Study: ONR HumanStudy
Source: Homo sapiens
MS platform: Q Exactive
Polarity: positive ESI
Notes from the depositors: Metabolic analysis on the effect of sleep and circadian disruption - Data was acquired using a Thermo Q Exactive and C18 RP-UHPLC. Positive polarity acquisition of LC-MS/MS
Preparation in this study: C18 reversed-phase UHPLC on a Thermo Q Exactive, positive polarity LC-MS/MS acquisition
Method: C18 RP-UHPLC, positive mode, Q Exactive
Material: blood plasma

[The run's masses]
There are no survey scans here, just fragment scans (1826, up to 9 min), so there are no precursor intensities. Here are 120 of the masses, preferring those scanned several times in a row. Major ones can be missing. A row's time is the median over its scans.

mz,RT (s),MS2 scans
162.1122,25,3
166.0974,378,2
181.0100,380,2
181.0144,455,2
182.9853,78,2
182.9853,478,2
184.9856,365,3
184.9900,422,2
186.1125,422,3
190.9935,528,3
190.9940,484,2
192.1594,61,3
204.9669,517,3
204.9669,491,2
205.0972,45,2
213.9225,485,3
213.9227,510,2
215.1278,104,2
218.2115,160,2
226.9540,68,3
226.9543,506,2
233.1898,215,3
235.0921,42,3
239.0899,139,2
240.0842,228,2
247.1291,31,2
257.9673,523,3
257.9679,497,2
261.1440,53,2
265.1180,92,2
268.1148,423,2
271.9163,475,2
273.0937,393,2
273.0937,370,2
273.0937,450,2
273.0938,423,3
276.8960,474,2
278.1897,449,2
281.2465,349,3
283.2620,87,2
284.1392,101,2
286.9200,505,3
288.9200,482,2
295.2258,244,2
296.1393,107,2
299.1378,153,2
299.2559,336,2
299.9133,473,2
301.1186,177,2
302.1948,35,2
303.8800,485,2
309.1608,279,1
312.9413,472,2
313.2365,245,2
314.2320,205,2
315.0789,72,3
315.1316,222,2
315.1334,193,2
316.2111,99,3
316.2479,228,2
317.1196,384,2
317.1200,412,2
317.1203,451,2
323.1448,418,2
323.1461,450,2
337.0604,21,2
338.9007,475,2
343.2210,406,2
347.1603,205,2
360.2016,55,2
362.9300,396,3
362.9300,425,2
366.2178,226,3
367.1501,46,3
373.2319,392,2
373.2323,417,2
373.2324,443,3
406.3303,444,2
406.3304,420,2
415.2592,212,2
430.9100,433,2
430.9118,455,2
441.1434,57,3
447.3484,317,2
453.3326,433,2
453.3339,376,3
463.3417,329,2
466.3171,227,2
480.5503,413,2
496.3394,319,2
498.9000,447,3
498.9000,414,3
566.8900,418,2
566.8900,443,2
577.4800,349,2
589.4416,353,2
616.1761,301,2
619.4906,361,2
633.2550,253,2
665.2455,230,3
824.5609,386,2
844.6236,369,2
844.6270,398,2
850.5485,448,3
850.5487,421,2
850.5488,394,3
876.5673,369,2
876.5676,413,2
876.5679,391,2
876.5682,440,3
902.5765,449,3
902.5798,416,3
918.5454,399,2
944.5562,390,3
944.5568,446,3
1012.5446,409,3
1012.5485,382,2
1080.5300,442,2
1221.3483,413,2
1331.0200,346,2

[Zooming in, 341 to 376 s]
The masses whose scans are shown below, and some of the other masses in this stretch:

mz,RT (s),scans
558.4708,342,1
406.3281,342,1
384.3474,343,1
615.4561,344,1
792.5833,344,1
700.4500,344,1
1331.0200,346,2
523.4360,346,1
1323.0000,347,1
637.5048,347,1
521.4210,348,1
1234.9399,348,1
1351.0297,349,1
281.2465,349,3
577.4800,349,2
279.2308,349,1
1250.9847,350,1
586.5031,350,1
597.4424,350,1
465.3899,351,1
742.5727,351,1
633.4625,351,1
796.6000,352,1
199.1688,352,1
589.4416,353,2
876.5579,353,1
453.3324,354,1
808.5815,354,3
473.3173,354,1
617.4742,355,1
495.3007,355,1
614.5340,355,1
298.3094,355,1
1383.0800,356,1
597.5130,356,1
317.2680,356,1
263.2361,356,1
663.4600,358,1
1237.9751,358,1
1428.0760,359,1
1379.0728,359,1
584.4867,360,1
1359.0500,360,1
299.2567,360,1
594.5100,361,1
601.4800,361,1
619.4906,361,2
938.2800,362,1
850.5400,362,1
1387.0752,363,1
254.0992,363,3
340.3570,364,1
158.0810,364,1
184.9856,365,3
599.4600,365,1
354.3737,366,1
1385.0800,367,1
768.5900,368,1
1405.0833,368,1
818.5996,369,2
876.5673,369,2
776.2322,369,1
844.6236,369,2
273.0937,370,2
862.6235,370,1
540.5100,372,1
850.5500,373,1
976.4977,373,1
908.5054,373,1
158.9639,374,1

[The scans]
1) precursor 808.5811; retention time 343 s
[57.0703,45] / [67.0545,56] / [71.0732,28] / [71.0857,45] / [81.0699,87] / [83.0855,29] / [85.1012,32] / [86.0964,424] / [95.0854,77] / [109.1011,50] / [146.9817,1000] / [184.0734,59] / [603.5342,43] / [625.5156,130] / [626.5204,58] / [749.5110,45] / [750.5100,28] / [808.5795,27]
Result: C44H84NNaO8P+; most likely C44H84NO8P as [M+Na]+. No structure assigned. Likely class: Glycerophospholipids.
Annotated peaks:
57.0703: C4H9+
67.0545: C5H7+
71.0857: C5H11+
81.0699: C6H9+
86.0964: C5H12N+
95.0854: C7H11+
109.1011: C8H13+
146.9817: C2H5NaO4P+
749.5110: C41H75NaO8P+
808.5795: C44H84NNaO8P+ precursor

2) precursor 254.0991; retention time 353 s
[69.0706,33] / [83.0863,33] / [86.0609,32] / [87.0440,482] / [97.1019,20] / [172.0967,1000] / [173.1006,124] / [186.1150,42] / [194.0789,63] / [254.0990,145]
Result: [M+Na]+ of C10H17NO5; best candidate, uncertain: 2-[acetyl(2-acetyloxyethyl)amino]ethyl acetate, CC(=O)OCCN(CCOC(C)=O)C(C)=O. Likely class: Carboxylic acids and derivatives.
Chance of each structure for C10H17NO5 [M+Na]+:
0.64 2-[acetyl(2-acetyloxyethyl)amino]ethyl acetate, CC(=O)OCCN(CCOC(C)=O)C(C)=O
0.36 other
Annotated peaks:
87.0440: C4H7O2+
172.0967: C8H14NO3+
194.0789: C8H13NNaO3+
254.0990: C10H17NNaO5+ precursor

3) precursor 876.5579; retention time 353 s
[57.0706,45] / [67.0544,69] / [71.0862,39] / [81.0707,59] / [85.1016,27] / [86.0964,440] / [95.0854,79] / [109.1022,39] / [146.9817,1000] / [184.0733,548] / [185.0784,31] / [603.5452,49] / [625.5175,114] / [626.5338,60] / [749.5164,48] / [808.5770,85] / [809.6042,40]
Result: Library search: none. Formula: undetermined. Small ions: 95.0854 C7H11+, 86.0964 C5H12N+, 81.0707 C6H9+, 67.0544 C5H7+.

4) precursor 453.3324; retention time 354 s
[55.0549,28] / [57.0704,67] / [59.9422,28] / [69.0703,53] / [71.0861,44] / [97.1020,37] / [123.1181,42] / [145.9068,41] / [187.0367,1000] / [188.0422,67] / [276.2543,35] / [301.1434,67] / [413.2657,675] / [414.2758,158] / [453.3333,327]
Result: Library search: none. Formula: undetermined. Small ions: 69.0703 C5H9+, 57.0704 C4H9+.

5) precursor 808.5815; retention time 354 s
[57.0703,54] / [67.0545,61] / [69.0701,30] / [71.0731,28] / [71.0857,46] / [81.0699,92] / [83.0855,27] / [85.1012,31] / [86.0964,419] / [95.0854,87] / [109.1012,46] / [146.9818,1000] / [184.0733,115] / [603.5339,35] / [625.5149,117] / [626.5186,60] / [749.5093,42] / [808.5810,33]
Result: C44H84NNaO8P+; most likely C44H84NO8P as [M+Na]+. No structure assigned. Likely class: Glycerophospholipids.
Annotated peaks:
57.0703: C4H9+
67.0545: C5H7+
71.0857: C5H11+
81.0699: C6H9+
86.0964: C5H12N+
95.0854: C7H11+
109.1012: C8H13+
146.9818: C2H5NaO4P+
749.5093: C41H75NaO8P+
808.5810: C44H84NNaO8P+ precursor

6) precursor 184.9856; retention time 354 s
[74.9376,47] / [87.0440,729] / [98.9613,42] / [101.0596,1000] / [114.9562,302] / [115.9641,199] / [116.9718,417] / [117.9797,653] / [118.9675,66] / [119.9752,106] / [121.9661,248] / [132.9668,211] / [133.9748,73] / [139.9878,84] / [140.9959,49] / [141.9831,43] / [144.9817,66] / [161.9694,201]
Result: Likely inorganic or metal-containing ion.

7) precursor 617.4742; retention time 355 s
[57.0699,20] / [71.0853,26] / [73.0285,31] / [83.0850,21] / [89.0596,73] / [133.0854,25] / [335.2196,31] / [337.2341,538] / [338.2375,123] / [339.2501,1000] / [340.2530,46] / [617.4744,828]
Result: Tentative composition C36H66NaO6+.
Annotated peaks:
337.2341: C18H34NaO4+
339.2501: C18H36NaO4+
617.4744: C36H66NaO6+ precursor

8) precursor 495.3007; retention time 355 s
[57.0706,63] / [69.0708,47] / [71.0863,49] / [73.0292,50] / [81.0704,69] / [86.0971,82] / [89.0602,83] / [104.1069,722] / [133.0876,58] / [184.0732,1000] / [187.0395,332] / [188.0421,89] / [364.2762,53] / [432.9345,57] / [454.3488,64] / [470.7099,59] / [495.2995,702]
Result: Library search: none. Formula: undetermined. Small ions: 104.1069 C5H14NO+, 89.0602 C4H9O2+, 86.0971 C5H12N+, 81.0704 C6H9+, 73.0292 C3H5O2+, 57.0706 C4H9+. Possible markers: 104.1069 (choline).

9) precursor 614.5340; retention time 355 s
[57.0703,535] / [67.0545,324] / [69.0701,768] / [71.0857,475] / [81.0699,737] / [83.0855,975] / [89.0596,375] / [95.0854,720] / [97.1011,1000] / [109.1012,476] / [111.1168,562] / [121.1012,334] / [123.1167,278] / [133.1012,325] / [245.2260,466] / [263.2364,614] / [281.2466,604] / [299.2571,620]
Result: Tentative composition C36H72NO6+.
Annotated peaks:
57.0703: C4H9+
67.0545: C5H7+
69.0701: C5H9+
71.0857: C5H11+
81.0699: C6H9+
83.0855: C6H11+
95.0854: C7H11+
97.1011: C7H13+
109.1012: C8H13+
111.1168: C8H15+
121.1012: C9H13+
123.1167: C9H15+
133.1012: C10H13+
245.2260: C18H29+
263.2364: C18H31O+
281.2466: C18H33O2+
299.2571: C18H35O3+

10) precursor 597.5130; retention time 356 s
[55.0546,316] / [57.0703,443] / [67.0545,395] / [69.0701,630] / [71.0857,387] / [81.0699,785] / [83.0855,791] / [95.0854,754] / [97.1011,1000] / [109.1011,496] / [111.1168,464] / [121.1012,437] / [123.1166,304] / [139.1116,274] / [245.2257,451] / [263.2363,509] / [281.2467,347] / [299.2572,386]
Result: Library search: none. Formula: undetermined. Small ions: 123.1166 C9H15+, 121.1012 C9H13+, 111.1168 C8H15+, 109.1011 C8H13+, 97.1011 C7H13+, 95.0854 C7H11+, 83.0855 C6H11+, 81.0699 C6H9+, 71.0857 C5H11+, 69.0701 C5H9+, 67.0545 C5H7+, 57.0703 C4H9+, 55.0546 C4H7+.

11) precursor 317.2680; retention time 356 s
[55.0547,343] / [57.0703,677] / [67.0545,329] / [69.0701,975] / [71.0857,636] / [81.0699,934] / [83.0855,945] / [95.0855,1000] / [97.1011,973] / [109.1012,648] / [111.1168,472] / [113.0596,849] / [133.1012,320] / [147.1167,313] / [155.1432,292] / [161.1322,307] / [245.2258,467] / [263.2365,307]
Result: [M+H]+ of C18H36O4; probably 9,10-Dihydroxystearic acid, CCCCCCCCC(O)C(O)CCCCCCCC(=O)O or a near isomer. Likely class: Fatty Acyls.
Annotated peaks:
55.0547: C4H7+
57.0703: C4H9+
67.0545: C5H7+
69.0701: C5H9+
71.0857: C5H11+
81.0699: C6H9+
83.0855: C6H11+
95.0855: C7H11+
97.1011: C7H13+
109.1012: C8H13+
111.1168: C8H15+
113.0596: C6H9O2+
133.1012: C10H13+
147.1167: C11H15+
155.1432: C10H19O+
161.1322: C12H17+
245.2258: C18H29+
263.2365: C18H31O+

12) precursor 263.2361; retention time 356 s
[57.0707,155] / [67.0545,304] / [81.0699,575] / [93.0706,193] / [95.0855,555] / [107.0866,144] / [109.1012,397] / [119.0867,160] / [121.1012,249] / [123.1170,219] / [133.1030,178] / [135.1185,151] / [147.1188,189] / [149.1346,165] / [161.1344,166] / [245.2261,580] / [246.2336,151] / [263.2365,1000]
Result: Ion formula C18H31O+; adduct and structure open. Likely class: Fatty Acyls.
Annotated peaks:
57.0707: C4H9+
67.0545: C5H7+
81.0699: C6H9+
93.0706: C7H9+
95.0855: C7H11+
109.1012: C8H13+
121.1012: C9H13+
123.1170: C9H15+
245.2261: C18H29+
246.2336: C18H30+•
263.2365: C18H31O+ precursor

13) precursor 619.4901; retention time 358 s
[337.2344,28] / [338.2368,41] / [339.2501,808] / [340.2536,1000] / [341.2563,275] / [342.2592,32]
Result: Ion formula C36H68NaO6+; adduct and structure open. Another ion of the same compound would help confirm this. Some main peaks are unassigned, so the spectrum may be mixed.

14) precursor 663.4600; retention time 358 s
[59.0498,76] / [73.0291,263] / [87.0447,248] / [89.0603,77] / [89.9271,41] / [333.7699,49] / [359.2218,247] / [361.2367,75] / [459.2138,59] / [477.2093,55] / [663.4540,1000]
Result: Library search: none. Candidate ion formulas, none certain: C42H63O6+, score 0.12. Small ions: 89.0603 C4H9O2+, 87.0447 C4H7O2+, 73.0291 C3H5O2+, 59.0498 C3H7O+. Possible markers: 89.0603 (polyethylene glycol unit).

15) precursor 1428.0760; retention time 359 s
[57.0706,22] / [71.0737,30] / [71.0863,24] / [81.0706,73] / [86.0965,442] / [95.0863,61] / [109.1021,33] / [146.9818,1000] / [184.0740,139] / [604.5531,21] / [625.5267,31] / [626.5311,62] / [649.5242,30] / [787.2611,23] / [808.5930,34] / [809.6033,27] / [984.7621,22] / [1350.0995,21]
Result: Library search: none. Formula: undetermined. Small ions: 95.0863 C7H11+, 86.0965 C5H12N+, 81.0706 C6H9+.

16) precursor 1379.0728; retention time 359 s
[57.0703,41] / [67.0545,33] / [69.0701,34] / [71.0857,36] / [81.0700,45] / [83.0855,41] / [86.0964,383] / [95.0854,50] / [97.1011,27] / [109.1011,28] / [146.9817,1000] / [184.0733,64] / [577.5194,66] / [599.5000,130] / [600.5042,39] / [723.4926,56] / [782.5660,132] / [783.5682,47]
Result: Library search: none. Formula: undetermined. Small ions: 95.0854 C7H11+, 86.0964 C5H12N+.

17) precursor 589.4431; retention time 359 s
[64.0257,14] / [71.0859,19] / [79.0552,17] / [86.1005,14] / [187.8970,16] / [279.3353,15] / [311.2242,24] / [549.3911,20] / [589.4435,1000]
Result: Tentative composition C36H61O6+. A better scan would help confirm this.

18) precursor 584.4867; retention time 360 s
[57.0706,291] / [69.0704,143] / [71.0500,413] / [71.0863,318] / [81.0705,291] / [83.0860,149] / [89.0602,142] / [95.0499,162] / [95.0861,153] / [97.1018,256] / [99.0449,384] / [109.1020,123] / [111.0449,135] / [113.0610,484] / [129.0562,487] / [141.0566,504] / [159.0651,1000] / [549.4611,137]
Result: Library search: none. Formula: undetermined. Small ions: 111.0449 C6H7O2+, 109.1020 C8H13+, 99.0449 C5H7O2+, 97.1018 C7H13+, 95.0861 C7H11+, 95.0499 C6H7O+, 89.0602 C4H9O2+, 83.0860 C6H11+, 81.0705 C6H9+, 71.0863 C5H11+, 71.0500 C4H7O+, 69.0704 C5H9+, 57.0706 C4H9+.

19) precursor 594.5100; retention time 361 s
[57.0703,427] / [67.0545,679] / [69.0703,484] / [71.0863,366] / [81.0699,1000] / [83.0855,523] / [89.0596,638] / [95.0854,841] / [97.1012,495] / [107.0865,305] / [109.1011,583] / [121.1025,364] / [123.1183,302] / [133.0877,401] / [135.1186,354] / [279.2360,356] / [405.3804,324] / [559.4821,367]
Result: Ion formula C36H68NO5+; adduct and structure open.
Annotated peaks:
57.0703: C4H9+
67.0545: C5H7+
69.0703: C5H9+
71.0863: C5H11+
81.0699: C6H9+
83.0855: C6H11+
95.0854: C7H11+
97.1012: C7H13+
107.0865: C8H11+
109.1011: C8H13+

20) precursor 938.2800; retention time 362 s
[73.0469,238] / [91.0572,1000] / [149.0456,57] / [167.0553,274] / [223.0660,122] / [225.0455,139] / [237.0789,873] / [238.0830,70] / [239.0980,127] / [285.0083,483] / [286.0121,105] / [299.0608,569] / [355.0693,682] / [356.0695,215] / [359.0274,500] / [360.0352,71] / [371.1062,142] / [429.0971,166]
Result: Likely siloxane background ion.

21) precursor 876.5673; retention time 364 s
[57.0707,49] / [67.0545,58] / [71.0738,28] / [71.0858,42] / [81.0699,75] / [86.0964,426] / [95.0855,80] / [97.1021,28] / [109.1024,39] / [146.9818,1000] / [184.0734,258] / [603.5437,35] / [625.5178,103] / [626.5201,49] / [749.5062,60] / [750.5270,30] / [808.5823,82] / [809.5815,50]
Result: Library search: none. Formula: undetermined. Small ions: 95.0855 C7H11+, 86.0964 C5H12N+, 81.0699 C6H9+, 67.0545 C5H7+.

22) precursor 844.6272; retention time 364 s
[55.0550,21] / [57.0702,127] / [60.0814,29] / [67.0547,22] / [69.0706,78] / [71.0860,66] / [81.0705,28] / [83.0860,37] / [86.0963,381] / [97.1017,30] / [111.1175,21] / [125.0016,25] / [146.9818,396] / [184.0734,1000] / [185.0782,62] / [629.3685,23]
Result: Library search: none. Formula: undetermined. Small ions: 86.0963 C5H12N+, 71.0860 C5H11+, 69.0706 C5H9+, 57.0702 C4H9+.

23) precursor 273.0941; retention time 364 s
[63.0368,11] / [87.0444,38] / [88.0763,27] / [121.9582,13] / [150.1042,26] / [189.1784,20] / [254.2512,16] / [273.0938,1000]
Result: Tentative composition C10H18NaO7+. Another ion of the same compound would help confirm this.

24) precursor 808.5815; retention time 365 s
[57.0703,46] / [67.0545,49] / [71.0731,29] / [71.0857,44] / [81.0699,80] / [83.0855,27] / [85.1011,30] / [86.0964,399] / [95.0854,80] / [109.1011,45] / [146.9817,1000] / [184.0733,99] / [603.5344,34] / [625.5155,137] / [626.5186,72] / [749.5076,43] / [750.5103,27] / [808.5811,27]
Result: Tentative composition C44H84NNaO8P+. Likely class: Glycerophospholipids.
Annotated peaks:
57.0703: C4H9+
67.0545: C5H7+
71.0857: C5H11+
81.0699: C6H9+
86.0964: C5H12N+
95.0854: C7H11+
109.1011: C8H13+
146.9817: C2H5NaO4P+
749.5076: C41H75NaO8P+
808.5811: C44H84NNaO8P+ precursor

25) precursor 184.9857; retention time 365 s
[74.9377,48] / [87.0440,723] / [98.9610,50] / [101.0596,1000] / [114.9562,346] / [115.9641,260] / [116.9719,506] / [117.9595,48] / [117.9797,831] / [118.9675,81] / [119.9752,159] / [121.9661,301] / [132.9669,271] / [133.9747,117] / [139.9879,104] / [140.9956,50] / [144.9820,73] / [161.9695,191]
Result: Likely inorganic or metal-containing ion.

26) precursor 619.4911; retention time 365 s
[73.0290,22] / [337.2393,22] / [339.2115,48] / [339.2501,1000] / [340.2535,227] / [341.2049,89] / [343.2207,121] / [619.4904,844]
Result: Tentative composition C36H68NaO6+.
Annotated peaks:
339.2501: C18H36NaO4+
619.4904: C36H68NaO6+ precursor

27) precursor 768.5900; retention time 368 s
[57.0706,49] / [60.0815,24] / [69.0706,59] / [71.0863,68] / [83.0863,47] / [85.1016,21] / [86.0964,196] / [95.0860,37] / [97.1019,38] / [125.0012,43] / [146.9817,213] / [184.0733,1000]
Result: Tentative composition C44H83NO7P+. Likely class: Glycerophospholipids.
Annotated peaks:
57.0706: C4H9+
69.0706: C5H9+
71.0863: C5H11+
83.0863: C6H11+
86.0964: C5H12N+
184.0733: C5H15NO4P+

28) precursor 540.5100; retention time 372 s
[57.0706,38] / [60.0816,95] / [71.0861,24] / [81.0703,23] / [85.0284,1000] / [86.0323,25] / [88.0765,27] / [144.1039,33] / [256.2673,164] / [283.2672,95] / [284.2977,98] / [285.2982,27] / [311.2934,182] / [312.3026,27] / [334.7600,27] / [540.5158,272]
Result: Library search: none. Candidate ion formulas, none certain: C32H66N3O3+, score 0.11. Small ions: 85.0284 C4H5O2+, 60.0816 C3H10N+. Possible markers: 85.0284 (the acylcarnitine marker).

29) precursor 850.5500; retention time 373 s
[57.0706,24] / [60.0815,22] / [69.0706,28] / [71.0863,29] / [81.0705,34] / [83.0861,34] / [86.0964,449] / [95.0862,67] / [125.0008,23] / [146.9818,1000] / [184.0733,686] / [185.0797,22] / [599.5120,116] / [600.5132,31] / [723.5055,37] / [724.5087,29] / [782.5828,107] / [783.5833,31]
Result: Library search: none. Formula: undetermined. Small ions: 95.0862 C7H11+, 86.0964 C5H12N+.

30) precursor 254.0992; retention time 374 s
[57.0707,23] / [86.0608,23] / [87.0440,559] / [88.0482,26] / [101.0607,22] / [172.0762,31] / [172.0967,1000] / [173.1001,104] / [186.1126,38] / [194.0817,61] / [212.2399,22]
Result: [M+Na]+ of C10H17NO5; best candidate, uncertain: 2-[acetyl(2-acetyloxyethyl)amino]ethyl acetate, CC(=O)OCCN(CCOC(C)=O)C(C)=O. Likely class: Carboxylic acids and derivatives.
Chance of each structure for C10H17NO5 [M+Na]+:
0.65 2-[acetyl(2-acetyloxyethyl)amino]ethyl acetate, CC(=O)OCCN(CCOC(C)=O)C(C)=O
0.35 other
Annotated peaks:
87.0440: C4H7O2+
172.0967: C8H14NO3+
194.0817: C10H12NO3+

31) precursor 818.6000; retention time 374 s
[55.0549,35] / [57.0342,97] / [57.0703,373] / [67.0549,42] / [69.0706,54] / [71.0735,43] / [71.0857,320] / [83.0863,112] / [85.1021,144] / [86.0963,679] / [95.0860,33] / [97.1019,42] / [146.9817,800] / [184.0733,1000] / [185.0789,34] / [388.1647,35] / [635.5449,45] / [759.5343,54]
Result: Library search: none. Formula: undetermined. Small ions: 86.0963 C5H12N+, 85.1021 C6H13+, 83.0863 C6H11+, 71.0857 C5H11+, 69.0706 C5H9+, 57.0703 C4H9+, 57.0342 C3H5O+.

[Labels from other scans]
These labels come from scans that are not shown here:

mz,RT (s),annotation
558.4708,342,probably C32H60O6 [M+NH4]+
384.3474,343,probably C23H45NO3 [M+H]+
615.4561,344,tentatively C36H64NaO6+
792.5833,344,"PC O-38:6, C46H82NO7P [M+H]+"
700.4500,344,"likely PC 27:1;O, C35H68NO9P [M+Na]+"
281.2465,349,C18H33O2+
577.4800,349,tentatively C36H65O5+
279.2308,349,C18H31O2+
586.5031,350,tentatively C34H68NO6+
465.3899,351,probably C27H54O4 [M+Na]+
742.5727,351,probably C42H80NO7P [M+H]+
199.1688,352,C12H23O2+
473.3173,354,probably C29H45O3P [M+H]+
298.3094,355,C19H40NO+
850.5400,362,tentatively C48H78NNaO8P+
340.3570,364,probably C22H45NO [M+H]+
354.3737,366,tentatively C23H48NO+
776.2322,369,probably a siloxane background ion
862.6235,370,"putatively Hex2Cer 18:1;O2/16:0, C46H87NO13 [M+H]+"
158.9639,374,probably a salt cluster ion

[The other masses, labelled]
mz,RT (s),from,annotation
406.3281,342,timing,probably [M+Na]+ of the molecule that gives 384.3474 (C23H45NO3)
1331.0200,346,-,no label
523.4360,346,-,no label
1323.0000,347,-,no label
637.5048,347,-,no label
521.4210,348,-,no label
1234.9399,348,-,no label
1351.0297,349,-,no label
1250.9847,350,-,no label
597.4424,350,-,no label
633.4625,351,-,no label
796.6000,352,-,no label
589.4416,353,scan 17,tentatively C36H61O6+
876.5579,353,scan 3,no label
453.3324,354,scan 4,no label
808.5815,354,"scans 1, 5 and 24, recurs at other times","probably C44H84NO8P [M+Na]+ (perhaps background, or a peak's tail)"
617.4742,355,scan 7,tentatively C36H66NaO6+
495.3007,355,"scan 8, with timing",probably [M+Na]+ of the molecule that gives 473.3173 (C29H45O3P)
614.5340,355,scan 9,tentatively C36H72NO6+
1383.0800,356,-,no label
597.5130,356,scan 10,no label
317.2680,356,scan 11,"likely 9,10-Dihydroxystearic acid or an isomer, C18H36O4 [M+H]+"
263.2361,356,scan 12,C18H31O+
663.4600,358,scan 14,no label
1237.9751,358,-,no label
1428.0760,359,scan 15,no label
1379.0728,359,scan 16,no label
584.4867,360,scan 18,no label
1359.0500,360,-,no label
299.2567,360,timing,"probably [M+H-H2O]+ of the molecule that gives 317.2680 (likely 9,10-Dihydroxystearic acid or an isomer)"
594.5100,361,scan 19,C36H68NO5+
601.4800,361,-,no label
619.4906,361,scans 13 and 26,probably C36H68NaO6+ (the spectrum may be mixed)
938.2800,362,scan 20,probably a siloxane background ion
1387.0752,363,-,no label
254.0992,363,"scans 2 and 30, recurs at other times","tentatively 2-[acetyl(2-acetyloxyethyl)amino]ethyl acetate, C10H17NO5 [M+Na]+, usually a lab contaminant (perhaps background, or a peak's tail)"
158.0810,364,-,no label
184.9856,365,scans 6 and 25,probably an inorganic or metal-containing ion
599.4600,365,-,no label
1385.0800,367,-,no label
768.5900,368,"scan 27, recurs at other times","tentatively C44H83NO7P+ (perhaps background, or a peak's tail)"
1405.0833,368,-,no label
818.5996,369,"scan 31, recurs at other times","no label (perhaps background, or a peak's tail)"
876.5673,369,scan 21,no label
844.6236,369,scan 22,no label
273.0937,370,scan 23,tentatively C10H18NaO7+
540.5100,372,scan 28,no label
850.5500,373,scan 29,no label
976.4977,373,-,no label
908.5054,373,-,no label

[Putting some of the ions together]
- At 343 s, 2 masses probably come from one molecule, C23H45NO3: 384.3474 [M+H]+ and 406.3281 [M+Na]+.
- At 354 s, 2 masses probably come from one molecule, C29H45O3P: 473.3173 [M+H]+ and 495.3007 [M+Na]+.
- At 356 s, 2 masses probably come from one molecule, likely 9,10-Dihydroxystearic acid or an isomer (C18H36O4): 317.2680 [M+H]+ and 299.2567 [M+H-H2O]+.